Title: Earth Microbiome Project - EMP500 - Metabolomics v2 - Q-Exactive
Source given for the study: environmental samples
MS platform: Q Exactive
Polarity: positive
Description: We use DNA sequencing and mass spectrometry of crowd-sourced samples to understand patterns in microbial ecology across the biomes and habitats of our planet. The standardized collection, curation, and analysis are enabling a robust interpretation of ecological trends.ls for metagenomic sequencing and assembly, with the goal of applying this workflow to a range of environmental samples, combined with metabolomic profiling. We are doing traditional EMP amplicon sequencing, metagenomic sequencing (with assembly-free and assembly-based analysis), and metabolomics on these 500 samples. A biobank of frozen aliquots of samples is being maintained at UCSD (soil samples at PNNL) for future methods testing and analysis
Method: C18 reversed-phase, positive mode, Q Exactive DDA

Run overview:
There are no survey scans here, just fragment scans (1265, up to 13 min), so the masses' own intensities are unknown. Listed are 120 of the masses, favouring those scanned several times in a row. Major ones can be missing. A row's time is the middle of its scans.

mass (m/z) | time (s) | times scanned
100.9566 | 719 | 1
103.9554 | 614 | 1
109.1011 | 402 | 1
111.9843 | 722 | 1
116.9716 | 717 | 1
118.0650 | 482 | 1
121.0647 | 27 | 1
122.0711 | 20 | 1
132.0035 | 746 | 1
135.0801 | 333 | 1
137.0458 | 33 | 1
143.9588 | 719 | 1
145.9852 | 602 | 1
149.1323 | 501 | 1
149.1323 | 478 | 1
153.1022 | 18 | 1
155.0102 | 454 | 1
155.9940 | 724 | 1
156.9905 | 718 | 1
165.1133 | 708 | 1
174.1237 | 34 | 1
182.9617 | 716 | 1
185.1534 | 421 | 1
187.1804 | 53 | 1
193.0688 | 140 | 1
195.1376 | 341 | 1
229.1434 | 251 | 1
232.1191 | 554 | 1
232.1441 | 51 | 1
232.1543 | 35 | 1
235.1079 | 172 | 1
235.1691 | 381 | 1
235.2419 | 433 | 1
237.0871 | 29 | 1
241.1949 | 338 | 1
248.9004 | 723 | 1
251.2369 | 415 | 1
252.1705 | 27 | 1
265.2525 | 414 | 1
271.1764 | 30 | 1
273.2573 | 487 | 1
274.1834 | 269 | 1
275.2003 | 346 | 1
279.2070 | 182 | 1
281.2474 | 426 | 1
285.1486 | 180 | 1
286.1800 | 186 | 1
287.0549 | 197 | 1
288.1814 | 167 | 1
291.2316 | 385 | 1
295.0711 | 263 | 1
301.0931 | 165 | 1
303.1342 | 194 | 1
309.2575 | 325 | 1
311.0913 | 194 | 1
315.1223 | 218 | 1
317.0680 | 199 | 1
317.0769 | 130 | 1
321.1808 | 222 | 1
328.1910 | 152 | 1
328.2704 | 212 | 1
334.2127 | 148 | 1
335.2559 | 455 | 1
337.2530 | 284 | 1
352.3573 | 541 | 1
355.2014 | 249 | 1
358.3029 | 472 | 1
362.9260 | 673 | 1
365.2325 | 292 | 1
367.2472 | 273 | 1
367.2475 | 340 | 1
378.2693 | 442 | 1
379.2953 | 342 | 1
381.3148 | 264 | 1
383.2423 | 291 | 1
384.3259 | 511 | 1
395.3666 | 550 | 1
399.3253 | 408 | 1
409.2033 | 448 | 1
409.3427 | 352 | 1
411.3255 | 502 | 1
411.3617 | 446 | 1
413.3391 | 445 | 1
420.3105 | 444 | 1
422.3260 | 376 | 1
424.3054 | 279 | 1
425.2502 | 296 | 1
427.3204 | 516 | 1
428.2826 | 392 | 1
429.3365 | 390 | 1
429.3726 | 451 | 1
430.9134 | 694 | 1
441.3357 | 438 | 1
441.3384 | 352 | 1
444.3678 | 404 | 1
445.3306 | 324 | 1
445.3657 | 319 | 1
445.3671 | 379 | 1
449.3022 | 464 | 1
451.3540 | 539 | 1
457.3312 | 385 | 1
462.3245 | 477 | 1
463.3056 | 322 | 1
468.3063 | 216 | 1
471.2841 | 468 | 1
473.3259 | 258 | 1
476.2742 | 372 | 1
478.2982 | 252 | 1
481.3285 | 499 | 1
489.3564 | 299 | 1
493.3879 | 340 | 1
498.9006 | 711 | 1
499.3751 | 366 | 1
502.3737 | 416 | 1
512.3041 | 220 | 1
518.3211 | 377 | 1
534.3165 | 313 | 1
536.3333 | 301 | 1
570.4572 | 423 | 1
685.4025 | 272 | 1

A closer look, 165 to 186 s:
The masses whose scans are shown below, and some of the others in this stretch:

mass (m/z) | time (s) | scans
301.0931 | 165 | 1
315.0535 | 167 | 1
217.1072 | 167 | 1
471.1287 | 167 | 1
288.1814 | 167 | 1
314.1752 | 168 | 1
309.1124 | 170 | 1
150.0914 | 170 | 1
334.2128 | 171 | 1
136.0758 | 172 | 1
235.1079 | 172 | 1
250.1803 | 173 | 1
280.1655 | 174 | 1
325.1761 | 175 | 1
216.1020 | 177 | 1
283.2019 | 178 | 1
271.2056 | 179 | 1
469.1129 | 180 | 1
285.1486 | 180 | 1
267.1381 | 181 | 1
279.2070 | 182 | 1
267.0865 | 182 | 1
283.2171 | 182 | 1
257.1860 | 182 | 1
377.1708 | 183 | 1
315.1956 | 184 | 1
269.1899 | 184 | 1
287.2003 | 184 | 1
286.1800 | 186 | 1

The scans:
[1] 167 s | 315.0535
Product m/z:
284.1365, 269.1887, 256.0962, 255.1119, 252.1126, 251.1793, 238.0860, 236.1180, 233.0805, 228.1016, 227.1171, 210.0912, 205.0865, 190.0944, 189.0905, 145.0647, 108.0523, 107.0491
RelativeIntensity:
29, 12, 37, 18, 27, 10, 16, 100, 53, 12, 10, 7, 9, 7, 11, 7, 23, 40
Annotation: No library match. No formula scored well. Small ions: 107.0491 C7H7O+.

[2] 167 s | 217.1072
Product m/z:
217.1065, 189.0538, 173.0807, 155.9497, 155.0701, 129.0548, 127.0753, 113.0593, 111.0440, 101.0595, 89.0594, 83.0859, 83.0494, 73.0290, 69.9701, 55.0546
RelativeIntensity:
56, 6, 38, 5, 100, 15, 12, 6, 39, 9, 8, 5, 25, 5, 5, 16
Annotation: [M+H]+ of C10H16O5; best candidate, uncertain: Lactone G (AA-DEG), O=C1CCCCC(=O)OCCOCCO1. Confidence 0.61.
Peak assignments:
55.0546: C4H7+
73.0290: C3H5O2+
83.0494: C5H7O+
83.0859: C6H11+
89.0594: C4H9O2+
101.0595: C5H9O2+
111.0440: C6H7O2+
113.0593: C6H9O2+
127.0753: C7H11O2+
129.0548: C6H9O3+
155.0701: C8H11O3+
173.0807: C8H13O4+
217.1065: C10H17O5+ precursor
Chance of each structure for C10H16O5 [M+H]+:
Lactone G (AA-DEG), O=C1CCCCC(=O)OCCOCCO1: 0.61
none of these: 0.39

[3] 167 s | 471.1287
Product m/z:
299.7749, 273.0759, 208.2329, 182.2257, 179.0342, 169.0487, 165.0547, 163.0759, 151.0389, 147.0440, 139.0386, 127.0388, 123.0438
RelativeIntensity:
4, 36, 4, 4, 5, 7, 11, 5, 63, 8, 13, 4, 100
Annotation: Ion formula probably C24H23O10+. Confidence 0.82.
Peak assignments:
123.0438: C7H7O2+
127.0388: C6H7O3+
139.0386: C7H7O3+
147.0440: C9H7O2+
151.0389: C8H7O3+
163.0759: C10H11O2+
165.0547: C9H9O3+
169.0487: C8H9O4+
179.0342: C9H7O4+
273.0759: C15H13O5+

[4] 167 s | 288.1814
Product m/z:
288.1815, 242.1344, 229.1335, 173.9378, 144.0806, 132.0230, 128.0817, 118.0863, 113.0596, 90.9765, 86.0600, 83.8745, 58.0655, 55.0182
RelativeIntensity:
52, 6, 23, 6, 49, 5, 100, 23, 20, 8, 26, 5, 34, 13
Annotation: Ion formula probably C15H22N5O+. Confidence 0.69.
Peak assignments:
55.0182: C3H3O+
58.0655: C3H8N+
86.0600: C4H8NO+
128.0817: C5H10N3O+
144.0806: C10H10N+
229.1335: C14H17N2O+
288.1815: C15H22N5O+ precursor
Chance of each structure for C15H21N5O [M+H]+:
N=C(N)NCCCC(=O)NCCc1c[nH]c2ccccc12 (in silico): 0.11
none of these: 0.89

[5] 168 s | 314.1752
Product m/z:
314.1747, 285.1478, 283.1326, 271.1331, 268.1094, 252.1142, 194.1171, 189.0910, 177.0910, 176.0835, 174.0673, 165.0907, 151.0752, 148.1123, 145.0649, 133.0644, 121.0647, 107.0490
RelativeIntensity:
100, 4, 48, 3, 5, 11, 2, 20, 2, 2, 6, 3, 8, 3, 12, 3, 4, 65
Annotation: [M+H]+, C19H23NO3, COc1cc2c(cc1OC)C(Cc1ccc(O)cc1)N(C)CC2, Armepavine [level 2]. Class: Organoheterocyclic compounds > Isoquinolines and derivatives.
Peak assignments:
107.0490: C7H7O+ hydroxybenzyl
121.0647: C8H9O+ methoxybenzyl
145.0649: C10H9O+
151.0752: C9H11O2+
177.0910: C11H13O2+
189.0910: C12H13O2+
252.1142: C17H16O2+•
271.1331: C17H19O3+
283.1326: C18H19O3+
314.1747: C19H24NO3+ precursor

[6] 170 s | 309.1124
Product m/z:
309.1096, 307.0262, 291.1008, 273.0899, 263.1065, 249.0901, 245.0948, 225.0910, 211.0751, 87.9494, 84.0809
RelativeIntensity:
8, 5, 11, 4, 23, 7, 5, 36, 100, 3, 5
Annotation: Ion formula C19H17O4+; adduct and structure open. Confidence 1.00.
Peak assignments:
211.0751: C14H11O2+
225.0910: C15H13O2+
249.0901: C17H13O2+
263.1065: C18H15O2+
273.0899: C19H13O2+
291.1008: C19H15O3+
309.1096: C19H17O4+ precursor

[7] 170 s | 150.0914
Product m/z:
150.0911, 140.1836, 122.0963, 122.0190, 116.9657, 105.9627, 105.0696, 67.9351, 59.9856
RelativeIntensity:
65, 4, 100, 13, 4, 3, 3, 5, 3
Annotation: Ion formula C9H12NO+; adduct and structure open. May be an in-source fragment. Confidence 0.99.
Peak assignments:
122.0963: C8H12N+
150.0911: C9H12NO+ precursor

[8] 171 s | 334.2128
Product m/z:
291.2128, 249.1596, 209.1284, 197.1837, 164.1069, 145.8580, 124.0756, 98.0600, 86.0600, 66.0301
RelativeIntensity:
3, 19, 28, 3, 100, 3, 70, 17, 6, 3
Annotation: C18H28N3O3+; most likely C18H27N3O3 as [M+H]+. No structure assigned. Confidence 0.92.
Peak assignments:
86.0600: C4H8NO+
98.0600: C5H8NO+
124.0756: C7H10NO+
164.1069: C10H14NO+
209.1284: C11H17N2O2+
249.1596: C14H21N2O2+
Chance of each structure for C18H27N3O3 [M+H]+:
O=C1CCCN1C=CCC(CCN1CCCC1=O)N1CCCC1=O (in silico): 0.07
O=C1CCCN1C1CC(N2CCCC2=O)CC(N2CCCC2=O)C1 (in silico): 0.03
none of these: 0.90

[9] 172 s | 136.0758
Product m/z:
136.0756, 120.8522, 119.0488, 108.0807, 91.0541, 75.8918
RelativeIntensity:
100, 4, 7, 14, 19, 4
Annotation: Ion formula C8H10NO+; adduct and structure open. Confidence 1.00.
Peak assignments:
91.0541: C7H7+
108.0807: C7H10N+
119.0488: C8H7O+
136.0756: C8H10NO+ precursor

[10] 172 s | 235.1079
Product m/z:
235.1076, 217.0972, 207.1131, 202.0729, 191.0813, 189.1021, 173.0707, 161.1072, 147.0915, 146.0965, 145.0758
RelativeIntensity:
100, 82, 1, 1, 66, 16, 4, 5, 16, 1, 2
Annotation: Ion formula C12H15N2O3+; adduct and structure open. Confidence 1.00.
Peak assignments:
147.0915: C9H11N2+
161.1072: C10H13N2+
173.0707: C10H9N2O+
189.1021: C11H13N2O+
191.0813: C10H11N2O2+
217.0972: C12H13N2O2+
235.1076: C12H15N2O3+ precursor

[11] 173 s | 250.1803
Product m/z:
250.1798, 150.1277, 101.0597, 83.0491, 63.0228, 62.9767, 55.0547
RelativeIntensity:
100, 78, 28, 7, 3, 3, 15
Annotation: Ion formula C15H24NO2+; adduct and structure open. Confidence 1.00.
Peak assignments:
55.0547: C4H7+
63.0228: C5H3+
83.0491: C5H7O+
101.0597: C5H9O2+
150.1277: C10H16N+
250.1798: C15H24NO2+ precursor

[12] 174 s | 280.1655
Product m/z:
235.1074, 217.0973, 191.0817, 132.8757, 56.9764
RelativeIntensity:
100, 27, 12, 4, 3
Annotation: Ion formula probably C14H22N3O3+. Confidence 0.60.
Peak assignments:
191.0817: C10H11N2O2+
217.0973: C12H13N2O2+
235.1074: C12H15N2O3+

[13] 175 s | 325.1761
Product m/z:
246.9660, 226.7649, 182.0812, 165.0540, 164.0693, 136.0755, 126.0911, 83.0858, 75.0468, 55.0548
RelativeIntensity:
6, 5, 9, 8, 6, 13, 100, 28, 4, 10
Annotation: Ion formula probably C16H25N2O5+. Confidence 0.58.
Peak assignments:
55.0548: C4H7+
83.0858: C6H11+
126.0911: C7H12NO+
136.0755: C8H10NO+
165.0540: C9H9O3+
182.0812: C9H12NO3+

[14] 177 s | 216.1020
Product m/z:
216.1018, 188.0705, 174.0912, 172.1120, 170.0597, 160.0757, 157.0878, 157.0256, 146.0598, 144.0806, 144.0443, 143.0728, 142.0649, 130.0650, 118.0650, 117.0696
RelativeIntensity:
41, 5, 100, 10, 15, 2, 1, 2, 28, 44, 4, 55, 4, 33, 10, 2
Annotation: Ion formula C13H14NO2+; adduct and structure open. Confidence 1.00. Class: Indoles and derivatives.
Peak assignments:
118.0650: C8H8N+
130.0650: C9H8N+
142.0649: C10H8N+
143.0728: C10H9N+•
144.0806: C10H10N+
146.0598: C9H8NO+
170.0597: C11H8NO+
172.1120: C12H14N+
174.0912: C11H12NO+
188.0705: C11H10NO2+
216.1018: C13H14NO2+ precursor

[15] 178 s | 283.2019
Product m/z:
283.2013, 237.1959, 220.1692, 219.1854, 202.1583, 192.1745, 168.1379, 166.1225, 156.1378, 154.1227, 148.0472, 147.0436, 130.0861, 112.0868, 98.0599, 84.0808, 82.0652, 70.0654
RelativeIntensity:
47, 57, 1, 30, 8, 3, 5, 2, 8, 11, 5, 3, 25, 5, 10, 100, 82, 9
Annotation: Ion formula C15H27N2O3+; adduct and structure open. Confidence 0.96. Class: Carboxylic acids and derivatives.
Peak assignments:
70.0654: C4H8N+
82.0652: C5H8N+
84.0808: C5H10N+
98.0599: C5H8NO+
130.0861: C6H12NO2+
154.1227: C9H16NO+
156.1378: C9H18NO+
168.1379: C10H18NO+
202.1583: C14H20N+
219.1854: C14H23N2+
237.1959: C14H25N2O+
283.2013: C15H27N2O3+ precursor

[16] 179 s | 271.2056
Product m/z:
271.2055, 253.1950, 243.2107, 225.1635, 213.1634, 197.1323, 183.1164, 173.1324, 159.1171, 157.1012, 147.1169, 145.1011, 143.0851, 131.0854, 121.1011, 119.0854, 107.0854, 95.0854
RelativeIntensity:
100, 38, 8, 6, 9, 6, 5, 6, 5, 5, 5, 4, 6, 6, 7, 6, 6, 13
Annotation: Ion formula C19H27O+; adduct and structure open. Confidence 1.00.
Peak assignments:
95.0854: C7H11+
107.0854: C8H11+
119.0854: C9H11+
131.0854: C10H11+
143.0851: C11H11+
145.1011: C11H13+
147.1169: C11H15+
157.1012: C12H13+
159.1171: C12H15+
173.1324: C13H17+
183.1164: C14H15+
197.1323: C15H17+
213.1634: C16H21+
225.1635: C17H21+
243.2107: C18H27+
253.1950: C19H25+
271.2055: C19H27O+ precursor

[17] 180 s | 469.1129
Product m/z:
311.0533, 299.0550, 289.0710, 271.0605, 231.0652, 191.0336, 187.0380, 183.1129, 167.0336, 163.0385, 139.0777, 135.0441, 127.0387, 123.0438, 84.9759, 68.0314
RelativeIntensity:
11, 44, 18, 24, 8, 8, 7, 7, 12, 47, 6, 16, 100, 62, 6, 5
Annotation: C24H21O10+; most likely C24H20O10 as [M+H]+. No structure assigned. Confidence 0.92. Class: Flavonoids.
Peak assignments:
123.0438: C7H7O2+
127.0387: C6H7O3+
135.0441: C8H7O2+
163.0385: C9H7O3+
167.0336: C8H7O4+
187.0380: C11H7O3+
191.0336: C10H7O4+
231.0652: C13H11O4+
271.0605: C15H11O5+
289.0710: C15H13O6+
299.0550: C16H11O6+

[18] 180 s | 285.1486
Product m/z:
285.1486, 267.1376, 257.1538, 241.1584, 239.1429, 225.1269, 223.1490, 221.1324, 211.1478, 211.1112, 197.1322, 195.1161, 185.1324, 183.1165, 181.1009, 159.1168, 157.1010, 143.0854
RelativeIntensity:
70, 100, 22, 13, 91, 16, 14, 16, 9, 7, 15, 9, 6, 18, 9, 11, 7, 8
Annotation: Ion formula C18H21O3+; adduct and structure open. Confidence 1.00.
Peak assignments:
143.0854: C11H11+
157.1010: C12H13+
159.1168: C12H15+
181.1009: C14H13+
183.1165: C14H15+
185.1324: C14H17+
195.1161: C15H15+
197.1322: C15H17+
211.1112: C15H15O+
211.1478: C16H19+
221.1324: C17H17+
225.1269: C16H17O+
239.1429: C17H19O+
241.1584: C17H21O+
257.1538: C17H21O2+
267.1376: C18H19O2+
285.1486: C18H21O3+ precursor

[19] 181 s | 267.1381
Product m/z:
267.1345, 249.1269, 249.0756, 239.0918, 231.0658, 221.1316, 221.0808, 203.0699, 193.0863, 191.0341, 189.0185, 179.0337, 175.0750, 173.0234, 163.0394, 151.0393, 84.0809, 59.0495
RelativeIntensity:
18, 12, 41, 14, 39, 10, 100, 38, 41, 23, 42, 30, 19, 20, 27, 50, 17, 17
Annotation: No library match. No formula scored well. Mass differences fit H2O to 249.1269, CH2O2 to 221.1316. Small ions: 84.0809 C5H10N+, 59.0495 C3H7O+.

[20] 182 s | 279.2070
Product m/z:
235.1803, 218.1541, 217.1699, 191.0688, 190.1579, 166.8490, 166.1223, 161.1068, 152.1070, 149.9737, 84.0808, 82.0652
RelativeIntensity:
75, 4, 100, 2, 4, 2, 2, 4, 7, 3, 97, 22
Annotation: Ion formula probably C16H27N2O2+. A better scan would help confirm this. Confidence 0.67.
Peak assignments:
82.0652: C5H8N+
84.0808: C5H10N+
152.1070: C9H14NO+
217.1699: C14H21N2+
218.1541: C14H20NO+
235.1803: C14H23N2O+

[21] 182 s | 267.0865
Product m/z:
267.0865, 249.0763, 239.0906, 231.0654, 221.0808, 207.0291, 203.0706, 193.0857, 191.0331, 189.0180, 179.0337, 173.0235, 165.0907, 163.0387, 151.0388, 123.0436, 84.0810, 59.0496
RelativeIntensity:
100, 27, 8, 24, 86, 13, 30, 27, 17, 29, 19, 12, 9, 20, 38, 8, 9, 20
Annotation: Level 4: C13H15O6+.
Peak assignments:
59.0496: C3H7O+
123.0436: C7H7O2+
151.0388: C8H7O3+
163.0387: C9H7O3+
165.0907: C10H13O2+
179.0337: C9H7O4+
191.0331: C10H7O4+
193.0857: C11H13O3+
203.0706: C12H11O3+
207.0291: C10H7O5+
221.0808: C12H13O4+
231.0654: C13H11O4+
239.0906: C12H15O5+
249.0763: C13H13O5+
267.0865: C13H15O6+ precursor

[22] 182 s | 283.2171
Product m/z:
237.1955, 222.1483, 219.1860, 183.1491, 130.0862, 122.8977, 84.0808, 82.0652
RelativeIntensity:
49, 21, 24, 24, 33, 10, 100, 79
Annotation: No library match. No formula scored well. Small ions: 84.0808 C5H10N+, 82.0652 C5H8N+.

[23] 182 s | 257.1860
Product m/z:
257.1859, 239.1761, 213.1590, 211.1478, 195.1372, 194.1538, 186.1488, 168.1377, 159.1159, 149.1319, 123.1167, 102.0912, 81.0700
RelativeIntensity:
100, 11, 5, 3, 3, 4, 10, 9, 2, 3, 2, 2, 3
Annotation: Ion formula C13H25N2O3+; adduct and structure open. Confidence 0.91.
Peak assignments:
81.0700: C6H9+
102.0912: C5H12NO+
123.1167: C9H15+
149.1319: C11H17+
159.1159: C12H15+
168.1377: C10H18NO+
186.1488: C10H20NO2+
194.1538: C12H20NO+
195.1372: C12H19O2+
213.1590: C11H21N2O2+
239.1761: C13H23N2O2+
257.1859: C13H25N2O3+ precursor

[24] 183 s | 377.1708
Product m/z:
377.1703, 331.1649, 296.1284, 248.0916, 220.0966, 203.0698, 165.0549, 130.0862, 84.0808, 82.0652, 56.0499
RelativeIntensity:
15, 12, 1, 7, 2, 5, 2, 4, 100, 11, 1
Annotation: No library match. Tentative formulas, best first: C19H25N2O6+ 0.88. If right, neutral C19H24N2O6, [M+H]+. Under C19H25N2O6+: peaks explained: 331.1649 C18H23N2O4+, 248.0916 C13H14NO4+, 203.0698 C12H11O3+, 84.0808 C5H10N+, 82.0652 C5H8N+. Mass differences fit CH2O2 to 331.1649.

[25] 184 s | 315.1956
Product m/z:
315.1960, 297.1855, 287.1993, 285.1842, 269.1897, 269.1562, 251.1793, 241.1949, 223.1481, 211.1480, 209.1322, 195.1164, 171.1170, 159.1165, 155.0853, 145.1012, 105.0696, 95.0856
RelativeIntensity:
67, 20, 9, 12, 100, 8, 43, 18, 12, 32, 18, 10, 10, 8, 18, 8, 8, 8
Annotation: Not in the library, but it fragments like 7beta,18-Dihydroxykaurenolide (C=C1CC23CC1CCC2C1(C)CCCC2(CO)C(=O)OC(C21)C3O) offset by -18.0106 = -H2O. That gives C20H27O3+. The link is tentative.
Peak assignments:
95.0856: C7H11+
105.0696: C8H9+
145.1012: C11H13+
155.0853: C12H11+
159.1165: C12H15+
171.1170: C13H15+
195.1164: C15H15+
209.1322: C16H17+
211.1480: C16H19+
223.1481: C17H19+
241.1949: C18H25+
251.1793: C19H23+
269.1897: C19H25O+
297.1855: C20H25O2+
315.1960: C20H27O3+ precursor

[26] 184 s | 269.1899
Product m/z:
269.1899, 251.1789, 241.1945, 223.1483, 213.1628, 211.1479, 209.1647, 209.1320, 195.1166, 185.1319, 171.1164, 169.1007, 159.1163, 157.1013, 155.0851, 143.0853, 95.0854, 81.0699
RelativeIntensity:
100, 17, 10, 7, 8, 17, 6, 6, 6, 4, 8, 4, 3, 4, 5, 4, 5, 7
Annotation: Ion formula C19H25O+; adduct and structure open. Confidence 1.00.
Peak assignments:
81.0699: C6H9+
95.0854: C7H11+
143.0853: C11H11+
155.0851: C12H11+
157.1013: C12H13+
159.1163: C12H15+
169.1007: C13H13+
171.1164: C13H15+
185.1319: C14H17+
195.1166: C15H15+
209.1320: C16H17+
211.1479: C16H19+
213.1628: C16H21+
223.1483: C17H19+
241.1945: C18H25+
251.1789: C19H23+
269.1899: C19H25O+ precursor

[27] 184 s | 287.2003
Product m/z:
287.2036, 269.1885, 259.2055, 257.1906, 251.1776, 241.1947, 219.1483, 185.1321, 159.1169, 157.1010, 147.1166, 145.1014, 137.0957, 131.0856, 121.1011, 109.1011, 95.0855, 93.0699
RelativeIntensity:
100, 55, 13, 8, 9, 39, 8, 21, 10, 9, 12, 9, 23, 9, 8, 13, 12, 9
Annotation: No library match. No formula scored well. Mass differences fit CO to 259.2055, CH2O to 257.1906, CH2O2 to 241.1947. Small ions: 159.1169 C12H15+, 157.1010 C12H13+, 147.1166 C11H15+, 145.1014 C11H13+, 137.0957 C9H13O+, 131.0856 C10H11+, 109.1011 C8H13+, 95.0855 C7H11+, 93.0699 C7H9+.

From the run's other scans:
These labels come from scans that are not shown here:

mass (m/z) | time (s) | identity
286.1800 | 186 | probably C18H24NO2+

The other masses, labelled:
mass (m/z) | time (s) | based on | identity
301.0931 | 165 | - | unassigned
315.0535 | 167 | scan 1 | unassigned
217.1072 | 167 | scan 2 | tentatively Lactone G (AA-DEG), C10H16O5 [M+H]+, usually a lab contaminant
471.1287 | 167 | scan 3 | tentatively C24H23O10+
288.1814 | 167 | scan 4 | tentatively C15H22N5O+
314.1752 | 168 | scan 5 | putatively Armepavine, C19H23NO3 [M+H]+
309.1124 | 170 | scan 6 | C19H17O4+
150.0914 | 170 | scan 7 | C9H12NO+
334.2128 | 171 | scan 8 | probably C18H27N3O3 [M+H]+
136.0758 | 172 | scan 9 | C8H10NO+
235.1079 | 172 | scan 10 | C12H15N2O3+
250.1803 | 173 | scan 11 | C15H24NO2+
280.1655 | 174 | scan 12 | tentatively C14H22N3O3+
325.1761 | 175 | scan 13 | tentatively C16H25N2O5+
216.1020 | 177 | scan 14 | C13H14NO2+
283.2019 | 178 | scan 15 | C15H27N2O3+
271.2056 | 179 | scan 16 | C19H27O+
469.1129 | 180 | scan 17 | probably C24H20O10 [M+H]+
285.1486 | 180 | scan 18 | C18H21O3+
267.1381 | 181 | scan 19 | unassigned
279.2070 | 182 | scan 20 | tentatively C16H27N2O2+
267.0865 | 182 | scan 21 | C13H15O6+
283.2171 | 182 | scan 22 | unassigned
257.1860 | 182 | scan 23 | C13H25N2O3+
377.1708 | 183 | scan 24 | unassigned
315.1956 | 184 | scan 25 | C20H27O3+
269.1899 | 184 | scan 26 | C19H25O+
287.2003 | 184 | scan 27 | unassigned